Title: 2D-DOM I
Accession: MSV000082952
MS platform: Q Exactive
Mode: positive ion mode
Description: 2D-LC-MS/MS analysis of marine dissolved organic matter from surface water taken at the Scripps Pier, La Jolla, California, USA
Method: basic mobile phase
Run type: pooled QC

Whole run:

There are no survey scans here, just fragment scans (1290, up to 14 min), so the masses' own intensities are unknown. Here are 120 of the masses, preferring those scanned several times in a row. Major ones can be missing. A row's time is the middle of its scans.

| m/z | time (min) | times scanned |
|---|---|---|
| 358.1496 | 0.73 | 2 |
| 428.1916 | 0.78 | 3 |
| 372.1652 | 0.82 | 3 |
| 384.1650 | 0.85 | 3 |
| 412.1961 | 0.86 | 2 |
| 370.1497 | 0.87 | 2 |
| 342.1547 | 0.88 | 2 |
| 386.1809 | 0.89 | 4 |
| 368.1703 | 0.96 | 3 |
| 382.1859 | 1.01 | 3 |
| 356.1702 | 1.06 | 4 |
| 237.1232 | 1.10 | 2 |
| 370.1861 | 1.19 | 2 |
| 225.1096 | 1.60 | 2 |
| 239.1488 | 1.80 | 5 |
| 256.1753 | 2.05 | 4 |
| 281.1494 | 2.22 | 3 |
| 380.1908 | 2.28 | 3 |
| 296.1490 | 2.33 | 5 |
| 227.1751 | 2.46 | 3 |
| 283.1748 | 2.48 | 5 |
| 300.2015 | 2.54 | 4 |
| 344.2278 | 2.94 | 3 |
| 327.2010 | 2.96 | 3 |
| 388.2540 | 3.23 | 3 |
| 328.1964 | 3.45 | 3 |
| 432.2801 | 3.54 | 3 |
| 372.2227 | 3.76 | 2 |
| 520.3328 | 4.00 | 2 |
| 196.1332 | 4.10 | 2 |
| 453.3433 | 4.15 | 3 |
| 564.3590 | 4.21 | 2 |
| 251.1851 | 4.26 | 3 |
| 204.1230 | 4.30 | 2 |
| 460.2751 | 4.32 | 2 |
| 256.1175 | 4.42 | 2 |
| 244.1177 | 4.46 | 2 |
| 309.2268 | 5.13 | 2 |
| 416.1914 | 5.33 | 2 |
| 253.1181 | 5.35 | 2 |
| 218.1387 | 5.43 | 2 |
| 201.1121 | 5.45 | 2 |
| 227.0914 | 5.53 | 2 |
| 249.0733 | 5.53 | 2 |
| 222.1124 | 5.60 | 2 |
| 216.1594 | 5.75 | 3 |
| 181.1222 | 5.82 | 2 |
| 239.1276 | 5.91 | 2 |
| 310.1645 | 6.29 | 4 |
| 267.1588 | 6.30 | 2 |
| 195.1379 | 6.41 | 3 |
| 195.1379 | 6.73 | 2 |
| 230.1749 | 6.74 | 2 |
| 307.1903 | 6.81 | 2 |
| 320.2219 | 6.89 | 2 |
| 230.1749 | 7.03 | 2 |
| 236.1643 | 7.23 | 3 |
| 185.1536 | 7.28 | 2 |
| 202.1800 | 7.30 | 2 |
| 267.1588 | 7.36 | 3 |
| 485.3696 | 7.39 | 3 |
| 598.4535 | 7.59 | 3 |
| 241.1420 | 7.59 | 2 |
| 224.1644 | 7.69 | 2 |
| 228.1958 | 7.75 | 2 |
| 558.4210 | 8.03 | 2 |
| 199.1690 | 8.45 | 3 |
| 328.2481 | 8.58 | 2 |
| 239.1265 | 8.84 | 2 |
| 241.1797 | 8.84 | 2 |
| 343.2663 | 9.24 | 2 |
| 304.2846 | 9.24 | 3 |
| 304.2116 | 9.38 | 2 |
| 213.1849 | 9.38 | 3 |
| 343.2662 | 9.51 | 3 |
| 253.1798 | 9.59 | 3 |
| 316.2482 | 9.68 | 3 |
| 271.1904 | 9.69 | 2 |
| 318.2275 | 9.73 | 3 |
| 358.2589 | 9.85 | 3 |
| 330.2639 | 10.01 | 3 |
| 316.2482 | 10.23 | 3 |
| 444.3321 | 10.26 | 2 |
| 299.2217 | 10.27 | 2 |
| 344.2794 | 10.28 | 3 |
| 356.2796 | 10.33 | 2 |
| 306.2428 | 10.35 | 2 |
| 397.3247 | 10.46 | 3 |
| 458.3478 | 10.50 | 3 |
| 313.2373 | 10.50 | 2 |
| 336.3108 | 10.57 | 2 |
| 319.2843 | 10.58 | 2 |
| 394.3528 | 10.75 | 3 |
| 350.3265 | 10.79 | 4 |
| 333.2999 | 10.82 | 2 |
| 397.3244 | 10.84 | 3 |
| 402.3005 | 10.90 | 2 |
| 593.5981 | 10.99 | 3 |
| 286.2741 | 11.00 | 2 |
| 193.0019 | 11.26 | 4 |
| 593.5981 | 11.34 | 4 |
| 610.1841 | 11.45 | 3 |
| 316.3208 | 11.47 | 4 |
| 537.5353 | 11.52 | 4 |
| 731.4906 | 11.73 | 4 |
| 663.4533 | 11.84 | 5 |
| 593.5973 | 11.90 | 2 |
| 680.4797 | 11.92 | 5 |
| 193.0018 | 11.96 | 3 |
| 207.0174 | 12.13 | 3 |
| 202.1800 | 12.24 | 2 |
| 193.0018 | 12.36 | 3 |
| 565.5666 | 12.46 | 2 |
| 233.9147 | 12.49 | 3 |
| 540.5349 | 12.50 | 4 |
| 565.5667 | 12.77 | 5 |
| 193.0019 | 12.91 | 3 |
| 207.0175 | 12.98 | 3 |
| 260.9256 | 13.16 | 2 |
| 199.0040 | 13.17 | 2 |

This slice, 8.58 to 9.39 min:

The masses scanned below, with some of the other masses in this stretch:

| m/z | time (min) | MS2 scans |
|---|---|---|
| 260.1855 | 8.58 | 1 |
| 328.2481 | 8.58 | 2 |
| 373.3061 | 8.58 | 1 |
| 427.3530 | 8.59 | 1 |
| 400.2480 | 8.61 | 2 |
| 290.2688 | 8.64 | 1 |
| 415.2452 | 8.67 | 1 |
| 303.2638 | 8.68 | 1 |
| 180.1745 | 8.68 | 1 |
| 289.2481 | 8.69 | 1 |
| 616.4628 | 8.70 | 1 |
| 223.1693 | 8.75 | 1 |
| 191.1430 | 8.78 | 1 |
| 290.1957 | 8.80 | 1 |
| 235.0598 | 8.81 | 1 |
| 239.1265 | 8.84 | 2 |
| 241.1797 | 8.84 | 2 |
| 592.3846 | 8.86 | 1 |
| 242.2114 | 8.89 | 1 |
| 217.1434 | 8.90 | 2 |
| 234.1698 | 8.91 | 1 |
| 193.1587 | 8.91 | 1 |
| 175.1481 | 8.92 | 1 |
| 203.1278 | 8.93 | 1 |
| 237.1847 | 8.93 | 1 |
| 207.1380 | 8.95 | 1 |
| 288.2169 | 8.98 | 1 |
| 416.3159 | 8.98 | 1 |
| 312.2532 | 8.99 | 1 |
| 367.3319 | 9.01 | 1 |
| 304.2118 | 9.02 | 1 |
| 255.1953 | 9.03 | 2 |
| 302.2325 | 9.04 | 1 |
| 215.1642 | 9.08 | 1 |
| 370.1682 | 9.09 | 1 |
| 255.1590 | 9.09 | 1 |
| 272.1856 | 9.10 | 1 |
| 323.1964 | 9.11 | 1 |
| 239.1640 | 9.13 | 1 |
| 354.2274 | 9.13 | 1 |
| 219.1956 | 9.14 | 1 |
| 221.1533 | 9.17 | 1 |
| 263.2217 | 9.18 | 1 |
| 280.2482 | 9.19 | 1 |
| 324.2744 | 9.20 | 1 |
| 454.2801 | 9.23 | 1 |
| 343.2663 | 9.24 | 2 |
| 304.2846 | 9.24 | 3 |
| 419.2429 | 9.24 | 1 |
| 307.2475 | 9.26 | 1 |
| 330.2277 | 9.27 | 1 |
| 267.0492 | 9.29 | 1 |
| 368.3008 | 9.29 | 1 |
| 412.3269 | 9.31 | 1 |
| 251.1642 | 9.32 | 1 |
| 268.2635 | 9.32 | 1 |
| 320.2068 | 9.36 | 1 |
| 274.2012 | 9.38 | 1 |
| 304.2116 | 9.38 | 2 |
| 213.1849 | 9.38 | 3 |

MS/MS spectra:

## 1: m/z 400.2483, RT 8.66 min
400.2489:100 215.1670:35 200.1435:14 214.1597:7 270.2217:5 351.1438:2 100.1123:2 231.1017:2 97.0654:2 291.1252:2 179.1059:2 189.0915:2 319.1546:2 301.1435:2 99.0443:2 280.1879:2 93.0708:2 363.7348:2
Fragment formulas: 270.2217 C19H28N+, 214.1597 C15H20N+, 200.1435 C14H18N+, 100.1123 C6H14N+. Tentative composition C24H34NO4+. (p = 0.77)

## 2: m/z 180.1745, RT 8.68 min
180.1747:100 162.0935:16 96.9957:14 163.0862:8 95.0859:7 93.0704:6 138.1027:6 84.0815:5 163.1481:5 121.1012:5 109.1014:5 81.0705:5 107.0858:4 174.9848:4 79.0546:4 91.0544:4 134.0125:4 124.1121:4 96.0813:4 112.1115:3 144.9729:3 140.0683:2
Precursor loses NH3 to 163.1481, C4H8 to 124.1121, C3H9N to 121.1012, C5H8 to 112.1115. Assigned ions: 163.1481 C12H19+, 95.0859 C7H11+, 93.0704 C7H9+, 84.0815 C5H10N+. The ion is C12H22N+. May be an in-source fragment.

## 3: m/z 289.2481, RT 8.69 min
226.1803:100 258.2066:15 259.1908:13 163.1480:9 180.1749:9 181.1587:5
Precursor loses CH5N to 258.2066. Tentative composition C15H33N2O3+. (p = 0.61)

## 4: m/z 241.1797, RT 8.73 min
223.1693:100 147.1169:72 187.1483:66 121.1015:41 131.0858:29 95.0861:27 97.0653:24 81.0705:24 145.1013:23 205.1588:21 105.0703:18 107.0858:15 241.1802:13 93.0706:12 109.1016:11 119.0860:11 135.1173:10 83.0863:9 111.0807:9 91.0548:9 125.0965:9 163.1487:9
Precursor loses H2O to 223.1693, 2 H2O to 205.1588, 3 H2O to 187.1483. Fragment formulas: 223.1693 C14H23O2+, 187.1483 C14H19+, 147.1169 C11H15+, 131.0858 C10H11+, 121.1015 C9H13+, 95.0861 C7H11+. A weak lead: FA 14:2;O, C14H24O3, [M+H]+. (p = 0.51)

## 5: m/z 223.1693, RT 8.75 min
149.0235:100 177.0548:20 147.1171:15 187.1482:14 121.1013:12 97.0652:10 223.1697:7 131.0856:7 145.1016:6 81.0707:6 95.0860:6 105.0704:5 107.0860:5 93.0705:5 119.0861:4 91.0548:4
Precursor loses 2 H2O to 187.1482. Fragments: 187.1482 C14H19+, 147.1171 C11H15+. The ion is C14H23O2+. Some main peaks are unassigned, so the spectrum may be mixed.

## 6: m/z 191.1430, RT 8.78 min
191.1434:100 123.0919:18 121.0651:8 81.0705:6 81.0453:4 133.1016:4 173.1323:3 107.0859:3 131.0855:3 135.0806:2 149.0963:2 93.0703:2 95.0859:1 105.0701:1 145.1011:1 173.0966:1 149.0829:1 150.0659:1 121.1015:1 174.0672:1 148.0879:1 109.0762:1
Precursor loses H2O to 173.1323, C3H6 to 149.0963, C4H8 to 135.0806. Fragments: 173.1323 C13H17+, 133.1016 C10H13+, 131.0855 C10H11+, 121.0651 C8H9O+, 107.0859 C8H11+, 81.0705 C6H9+. The ion is C13H19O+. (p = 0.99)

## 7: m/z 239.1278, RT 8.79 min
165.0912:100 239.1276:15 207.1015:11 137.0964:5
Precursor loses CH4O to 207.1015. Peaks explained: 207.1015 C12H15O3+, 165.0912 C10H13O2+. C13H19O4+; most likely C13H18O4 as [M+H]+. No structure assigned. (p = 0.84)

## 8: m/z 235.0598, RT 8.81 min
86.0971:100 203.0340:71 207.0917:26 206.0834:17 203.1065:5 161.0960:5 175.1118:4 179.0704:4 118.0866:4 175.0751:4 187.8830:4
Precursor loses CH4O to 203.0340. Fragments with one fitting formula: 86.0971 C5H12N+.

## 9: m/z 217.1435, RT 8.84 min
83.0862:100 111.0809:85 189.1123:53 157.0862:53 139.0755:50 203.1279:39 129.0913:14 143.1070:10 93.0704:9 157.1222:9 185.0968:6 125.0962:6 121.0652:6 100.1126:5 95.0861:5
Precursor loses C2H4 to 189.1123. Fragments: 203.1279 C10H19O4+, 189.1123 C9H17O4+, 157.0862 C8H13O3+, 139.0755 C8H11O2+, 111.0809 C7H11O+, 83.0862 C6H11+. [M+H]+ of C11H20O4; a weak lead is 10-Methoxy-10-oxodecanoic acid, COC(=O)CCCCCCCCC(=O)O or something close to it. (p = 0.53)

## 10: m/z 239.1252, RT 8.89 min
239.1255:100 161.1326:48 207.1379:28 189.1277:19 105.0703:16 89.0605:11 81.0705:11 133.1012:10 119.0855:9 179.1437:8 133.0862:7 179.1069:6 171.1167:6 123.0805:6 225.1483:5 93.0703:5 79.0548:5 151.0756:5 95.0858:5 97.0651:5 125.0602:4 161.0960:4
Fragment formulas: 105.0703 C8H9+, 89.0605 C4H9O2+, 81.0705 C6H9+. Tentative composition C11H20NaO4+.

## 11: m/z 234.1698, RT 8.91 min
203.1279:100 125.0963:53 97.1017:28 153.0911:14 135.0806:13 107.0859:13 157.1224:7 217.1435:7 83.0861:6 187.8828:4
Elutes with scan 9, and together they fit one molecule, C11H20O4, as [M+H]+ there and [M+NH4]+ here. From this scan alone: Precursor loses CH5N to 203.1279. Fragment formulas: 203.1279 C10H19O4+, 125.0963 C8H13O+, 97.1017 C7H13+. Tentatively Dimethyl azelate, COC(=O)CCCCCCCC(=O)OC (C11H20O4, [M+NH4]+). (p = 0.52). Class: Fatty Acyls.
Structure candidates for C11H20O4 [M+NH4]+, most likely first: Dimethyl azelate, COC(=O)CCCCCCCC(=O)OC 52%; 10-Methoxy-10-oxodecanoic acid, COC(=O)CCCCCCCCC(=O)O 6%; none of these 42%

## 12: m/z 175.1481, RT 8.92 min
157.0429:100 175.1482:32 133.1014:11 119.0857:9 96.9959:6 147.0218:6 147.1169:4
Precursor loses C3H6 to 133.1014. The ion is C13H19+. Some main peaks are unassigned, so the spectrum may be mixed.

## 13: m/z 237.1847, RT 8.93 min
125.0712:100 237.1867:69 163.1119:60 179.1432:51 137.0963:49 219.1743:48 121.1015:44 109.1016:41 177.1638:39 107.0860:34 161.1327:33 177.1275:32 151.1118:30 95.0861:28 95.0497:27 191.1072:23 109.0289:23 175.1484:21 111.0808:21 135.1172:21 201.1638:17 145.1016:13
Precursor loses H2O to 219.1743, 2 H2O to 201.1638, C2H4O2 to 177.1638. Fragments: 179.1432 C12H19O+, 163.1119 C11H15O+, 137.0963 C9H13O+. C15H25O2+; most likely C15H24O2 as [M+H]+. No structure assigned. (p = 0.85)

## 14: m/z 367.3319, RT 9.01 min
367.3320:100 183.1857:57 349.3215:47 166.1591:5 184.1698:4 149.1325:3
Precursor loses H2O to 349.3215. Likely 1,13-diazacyclotetracosane-2,14-dione, O=C1CCCCCCCCCCNC(=O)CCCCCCCCCCN1 (C22H42N2O2, [M+H]+). (p = 0.77). Class: Lactams.
Structure candidates for C22H42N2O2 [M+H]+, most likely first: 1,13-diazacyclotetracosane-2,14-dione, O=C1CCCCCCCCCCNC(=O)CCCCCCCCCCN1 77%; none of these 23%

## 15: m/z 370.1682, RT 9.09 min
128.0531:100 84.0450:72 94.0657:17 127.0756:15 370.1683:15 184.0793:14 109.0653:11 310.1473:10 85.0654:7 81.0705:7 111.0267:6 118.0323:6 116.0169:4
Fragments: 128.0531 C6H10NS+, 127.0756 C7H11O2+, 94.0657 C6H8N+, 84.0450 C4H6NO+. C18H28NO5S+; most likely C18H27NO5S as [M+H]+. No structure assigned. (p = 0.84)

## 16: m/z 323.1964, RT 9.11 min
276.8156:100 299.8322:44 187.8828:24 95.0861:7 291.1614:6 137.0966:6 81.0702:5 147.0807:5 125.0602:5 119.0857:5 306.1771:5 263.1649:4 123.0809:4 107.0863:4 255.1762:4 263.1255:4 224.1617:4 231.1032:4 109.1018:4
Fragments with one fitting formula: 137.0966 C9H13O+, 95.0861 C7H11+, 81.0702 C6H9+.

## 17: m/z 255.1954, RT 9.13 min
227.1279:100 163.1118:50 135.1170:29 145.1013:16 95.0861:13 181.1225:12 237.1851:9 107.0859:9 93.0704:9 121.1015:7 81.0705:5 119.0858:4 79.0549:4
Assigned ions: 237.1851 C15H25O2+, 181.1225 C11H17O2+, 135.1170 C10H15+, 107.0859 C8H11+, 95.0861 C7H11+, 93.0704 C7H9+. The ion is C15H27O3+. Some main peaks are unassigned, so the spectrum may be mixed.

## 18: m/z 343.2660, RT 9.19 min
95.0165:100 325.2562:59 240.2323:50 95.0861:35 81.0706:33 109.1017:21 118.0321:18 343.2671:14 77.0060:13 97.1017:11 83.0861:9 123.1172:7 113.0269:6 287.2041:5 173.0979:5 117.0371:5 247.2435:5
Precursor loses H2O to 325.2562. Fragments: 325.2562 C20H37OS+, 95.0861 C7H11+, 95.0165 C2H7O2S+, 81.0706 C6H9+. C20H39O2S+; most likely C20H38O2S as [M+H]+. No structure assigned. (p = 0.74).
Structure candidates for C20H38O2S [M+H]+, most likely first: CCCCCC=CCC=CCCCCCCCCS(=O)CCO (in silico) 18%; none of these 82%

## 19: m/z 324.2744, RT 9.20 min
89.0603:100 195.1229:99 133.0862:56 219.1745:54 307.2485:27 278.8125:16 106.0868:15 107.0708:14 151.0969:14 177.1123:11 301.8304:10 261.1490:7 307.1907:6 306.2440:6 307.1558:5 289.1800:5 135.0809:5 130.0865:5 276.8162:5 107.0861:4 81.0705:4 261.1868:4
Precursor loses NH3 to 307.2485. Peaks explained: 195.1229 C8H19O5+, 89.0603 C4H9O2+. Tentatively CCCCCCCCOCCOCCOCCOCCO (C16H34O5, [M+NH4]+). (p = 0.69). Class: Organooxygen compounds.
Structure candidates for C16H34O5 [M+NH4]+, most likely first: CCCCCCCCOCCOCCOCCOCCO 69%; none of these 31%

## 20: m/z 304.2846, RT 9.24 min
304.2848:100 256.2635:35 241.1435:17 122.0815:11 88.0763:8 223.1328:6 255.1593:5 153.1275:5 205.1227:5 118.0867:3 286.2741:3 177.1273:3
Fragments: 256.2635 C16H34NO+, 122.0815 C4H12NO3+, 88.0763 C4H10NO+. The ion is C17H38NO3+. (p = 0.95).
Structure candidates for C17H37NO3 [M+H]+, most likely first: N,N-bis(2-hydroxyethyl)tridecan-1-amine oxide, CCCCCCCCCCCCC[N+]([O-])(CCO)CCO 39%; none of these 61%

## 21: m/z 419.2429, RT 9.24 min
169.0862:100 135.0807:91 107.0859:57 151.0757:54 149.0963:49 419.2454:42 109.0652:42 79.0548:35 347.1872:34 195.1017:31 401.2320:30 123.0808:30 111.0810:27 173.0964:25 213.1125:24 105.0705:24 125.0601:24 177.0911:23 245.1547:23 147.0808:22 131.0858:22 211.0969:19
Peaks explained: 169.0862 C9H13O3+, 151.0757 C9H11O2+, 135.0807 C9H11O+, 107.0859 C8H11+. The ion is C24H35O6+. (p = 1.00)

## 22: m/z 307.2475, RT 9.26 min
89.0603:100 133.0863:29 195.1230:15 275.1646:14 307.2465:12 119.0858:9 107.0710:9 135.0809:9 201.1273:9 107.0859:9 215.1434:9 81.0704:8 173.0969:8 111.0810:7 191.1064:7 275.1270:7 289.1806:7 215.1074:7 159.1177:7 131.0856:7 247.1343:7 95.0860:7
Elutes with scan 19, and together they fit one molecule, C16H34O5, as [M+NH4]+ there and [M+H]+ here. So this ion is probably C16H35O5+.
Structure candidates for C16H34O5 [M+H]+, most likely first: CCCCCCCCOCCOCCOCCOCCO 10%; none of these 90%

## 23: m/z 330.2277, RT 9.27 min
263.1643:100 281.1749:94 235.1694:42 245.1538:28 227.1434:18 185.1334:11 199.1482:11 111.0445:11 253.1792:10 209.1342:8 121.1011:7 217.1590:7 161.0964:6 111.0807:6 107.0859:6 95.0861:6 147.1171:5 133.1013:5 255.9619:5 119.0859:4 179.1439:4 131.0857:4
Assigned product ions: 281.1749 C16H25O4+, 263.1643 C16H23O3+, 235.1694 C15H23O2+. C17H32NO5+; most likely C17H28O5 as [M+NH4]+. No structure assigned. (p = 0.98)

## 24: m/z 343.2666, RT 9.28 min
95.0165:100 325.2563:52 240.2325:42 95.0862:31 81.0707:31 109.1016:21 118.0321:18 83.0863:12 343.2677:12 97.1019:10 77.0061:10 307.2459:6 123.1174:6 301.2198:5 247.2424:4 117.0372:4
Precursor loses H2O to 325.2563. Assigned product ions: 325.2563 C20H37OS+, 95.0862 C7H11+, 95.0165 C2H7O2S+, 81.0707 C6H9+. C20H39O2S+; most likely C20H38O2S as [M+H]+. No structure assigned. (p = 0.74).
Structure candidates for C20H38O2S [M+H]+, most likely first: CCCCCC=CCC=CCCCCCCCCS(=O)CCO (in silico) 18%; none of these 82%

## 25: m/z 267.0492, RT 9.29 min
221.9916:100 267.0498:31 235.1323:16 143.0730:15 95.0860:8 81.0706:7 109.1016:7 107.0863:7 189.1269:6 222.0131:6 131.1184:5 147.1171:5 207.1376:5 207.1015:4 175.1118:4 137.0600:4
Precursor loses C2H7N to 221.9916. Assigned product ions: 221.9916 C10H9BrN+, 147.1171 C11H15+, 109.1016 C8H13+, 107.0863 C8H11+, 95.0860 C7H11+, 81.0706 C6H9+. Tentative composition C12H16BrN2+. (p = 0.67).
Structure candidates for C12H15BrN2 [M+H]+, most likely first: 5-Bromo-DMT, CN(C)CCc1c[nH]c2ccc(Br)cc12 20%; none of these 80%

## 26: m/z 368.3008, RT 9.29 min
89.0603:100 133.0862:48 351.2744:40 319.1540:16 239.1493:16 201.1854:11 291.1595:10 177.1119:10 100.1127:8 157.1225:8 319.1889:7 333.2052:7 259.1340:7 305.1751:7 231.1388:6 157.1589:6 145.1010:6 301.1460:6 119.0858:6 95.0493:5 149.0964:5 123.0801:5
Assigned ions: 351.2744 C18H39O6+, 133.0862 C6H13O3+, 89.0603 C4H9O2+. C18H42NO6+; most likely C18H38O6 as [M+NH4]+. No structure assigned. (p = 0.95).
Structure candidates for C18H38O6 [M+NH4]+, most likely first: 3,6,9,12,15-Pentaoxatricosan-1-ol, CCCCCCCCOCCOCCOCCOCCOCCO 13%; none of these 87%

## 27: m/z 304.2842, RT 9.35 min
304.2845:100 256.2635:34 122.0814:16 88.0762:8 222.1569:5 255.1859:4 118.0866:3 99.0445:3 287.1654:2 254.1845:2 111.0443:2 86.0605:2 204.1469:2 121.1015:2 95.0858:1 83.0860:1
Fragment formulas: 256.2635 C16H34NO+, 122.0814 C4H12NO3+, 88.0762 C4H10NO+. [M+H]+ of C17H37NO3; a weak lead is N,N-bis(2-hydroxyethyl)tridecan-1-amine oxide, CCCCCCCCCCCCC[N+]([O-])(CCO)CCO or something close to it. (p = 0.61)

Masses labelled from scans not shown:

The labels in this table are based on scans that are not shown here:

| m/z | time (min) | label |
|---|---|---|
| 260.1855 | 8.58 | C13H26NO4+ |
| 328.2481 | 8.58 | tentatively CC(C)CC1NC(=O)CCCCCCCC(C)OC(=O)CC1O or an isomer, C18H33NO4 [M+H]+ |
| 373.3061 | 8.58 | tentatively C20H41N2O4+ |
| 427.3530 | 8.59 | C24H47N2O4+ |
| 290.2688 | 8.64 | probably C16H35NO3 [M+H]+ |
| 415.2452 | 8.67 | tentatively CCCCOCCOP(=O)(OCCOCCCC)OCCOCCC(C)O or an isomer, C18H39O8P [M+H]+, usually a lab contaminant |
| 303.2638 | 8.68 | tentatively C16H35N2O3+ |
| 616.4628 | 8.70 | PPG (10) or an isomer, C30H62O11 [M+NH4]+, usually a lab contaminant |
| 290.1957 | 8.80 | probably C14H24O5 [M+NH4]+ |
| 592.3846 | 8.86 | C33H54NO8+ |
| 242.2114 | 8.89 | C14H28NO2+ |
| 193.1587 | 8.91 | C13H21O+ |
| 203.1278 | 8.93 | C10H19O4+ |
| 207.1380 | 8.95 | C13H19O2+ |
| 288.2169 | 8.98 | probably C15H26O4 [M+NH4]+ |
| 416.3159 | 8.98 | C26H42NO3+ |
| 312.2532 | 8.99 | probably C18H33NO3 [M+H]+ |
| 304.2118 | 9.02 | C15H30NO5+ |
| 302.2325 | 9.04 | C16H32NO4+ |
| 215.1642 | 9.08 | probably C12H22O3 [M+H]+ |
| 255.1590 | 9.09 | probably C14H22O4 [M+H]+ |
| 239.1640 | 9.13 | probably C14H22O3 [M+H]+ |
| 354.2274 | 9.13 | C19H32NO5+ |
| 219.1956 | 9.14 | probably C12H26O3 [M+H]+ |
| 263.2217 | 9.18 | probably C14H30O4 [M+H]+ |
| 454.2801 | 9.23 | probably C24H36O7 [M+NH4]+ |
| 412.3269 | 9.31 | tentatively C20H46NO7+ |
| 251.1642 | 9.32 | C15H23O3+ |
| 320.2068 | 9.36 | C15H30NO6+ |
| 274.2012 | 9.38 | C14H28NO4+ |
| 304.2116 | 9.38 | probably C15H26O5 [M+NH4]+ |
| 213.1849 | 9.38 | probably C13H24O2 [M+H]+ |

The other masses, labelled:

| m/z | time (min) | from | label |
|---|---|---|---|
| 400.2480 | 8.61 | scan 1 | tentatively C24H34NO4+ |
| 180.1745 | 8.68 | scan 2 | probably C12H22N+ |
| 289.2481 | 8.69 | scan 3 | tentatively C15H33N2O3+ |
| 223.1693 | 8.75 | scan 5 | probably C14H23O2+ (the spectrum may be mixed) |
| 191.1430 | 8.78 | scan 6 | C13H19O+ |
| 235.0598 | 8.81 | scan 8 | not assigned |
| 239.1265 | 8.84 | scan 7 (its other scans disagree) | probably C13H18O4 [M+H]+ |
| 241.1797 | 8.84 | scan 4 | tentatively FA 14:2;O, C14H24O3 [M+H]+ |
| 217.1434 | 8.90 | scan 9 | tentatively 10-Methoxy-10-oxodecanoic acid or an isomer, C11H20O4 [M+H]+, usually a lab contaminant |
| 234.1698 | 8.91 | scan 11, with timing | tentatively Dimethyl azelate, C11H20O4 [M+NH4]+, though it may just be [M+NH4]+ of the molecule that gives 217.1434 (tentatively 10-Methoxy-10-oxodecanoic acid or an isomer), usually a lab contaminant |
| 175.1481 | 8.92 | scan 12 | probably C13H19+ (the spectrum may be mixed) |
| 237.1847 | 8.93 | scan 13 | probably C15H24O2 [M+H]+ |
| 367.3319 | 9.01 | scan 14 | likely 1,13-diazacyclotetracosane-2,14-dione, C22H42N2O2 [M+H]+, usually a lab contaminant |
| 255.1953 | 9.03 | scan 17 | probably C15H27O3+ (the spectrum may be mixed) |
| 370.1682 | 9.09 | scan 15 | probably C18H27NO5S [M+H]+ |
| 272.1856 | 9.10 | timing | probably [M+NH4]+ of the molecule that gives 255.1590 (C14H22O4) |
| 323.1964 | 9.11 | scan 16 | not assigned |
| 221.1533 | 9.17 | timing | probably [M+H-H2O]+ of the molecule that gives 239.1640 (C14H22O3) |
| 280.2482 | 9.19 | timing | probably [M+NH4]+ of the molecule that gives 263.2217 (C14H30O4) |
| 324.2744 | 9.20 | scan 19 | tentatively CCCCCCCCOCCOCCOCCOCCO, C16H34O5 [M+NH4]+, usually a lab contaminant |
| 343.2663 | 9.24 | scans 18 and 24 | probably C20H38O2S [M+H]+ |
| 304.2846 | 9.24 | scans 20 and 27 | tentatively N,N-bis(2-hydroxyethyl)tridecan-1-amine oxide or an isomer, C17H37NO3 [M+H]+, usually a lab contaminant |
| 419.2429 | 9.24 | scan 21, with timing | probably [M+H-H2O]+ of the molecule that gives 454.2801 (C24H36O7) |
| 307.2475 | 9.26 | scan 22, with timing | probably [M+H]+ of the molecule that gives 324.2744 (tentatively CCCCCCCCOCCOCCOCCOCCO), usually a lab contaminant |
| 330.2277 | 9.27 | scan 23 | probably C17H28O5 [M+NH4]+ |
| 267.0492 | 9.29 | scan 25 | tentatively C12H16BrN2+ |
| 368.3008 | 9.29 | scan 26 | probably C18H38O6 [M+NH4]+ |
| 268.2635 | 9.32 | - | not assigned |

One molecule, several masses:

- At 9.09 min, 2 masses probably come from one molecule, C14H22O4: 255.1590 [M+H]+ and 272.1856 [M+NH4]+.
- At 9.13 min, 2 masses probably come from one molecule, C14H22O3: 239.1640 [M+H]+ and 221.1533 [M+H-H2O]+.
- At 9.18 min, 2 masses probably come from one molecule, C14H30O4: 263.2217 [M+H]+ and 280.2482 [M+NH4]+.
- At 9.20 min, 2 masses probably come from one molecule, tentatively CCCCCCCCOCCOCCOCCOCCO (C16H34O5), usually a lab contaminant: 324.2744 [M+NH4]+ and 307.2475 [M+H]+.
- At 9.23 min, 2 masses probably come from one molecule, C24H36O7: 454.2801 [M+NH4]+ and 419.2429 [M+H-H2O]+.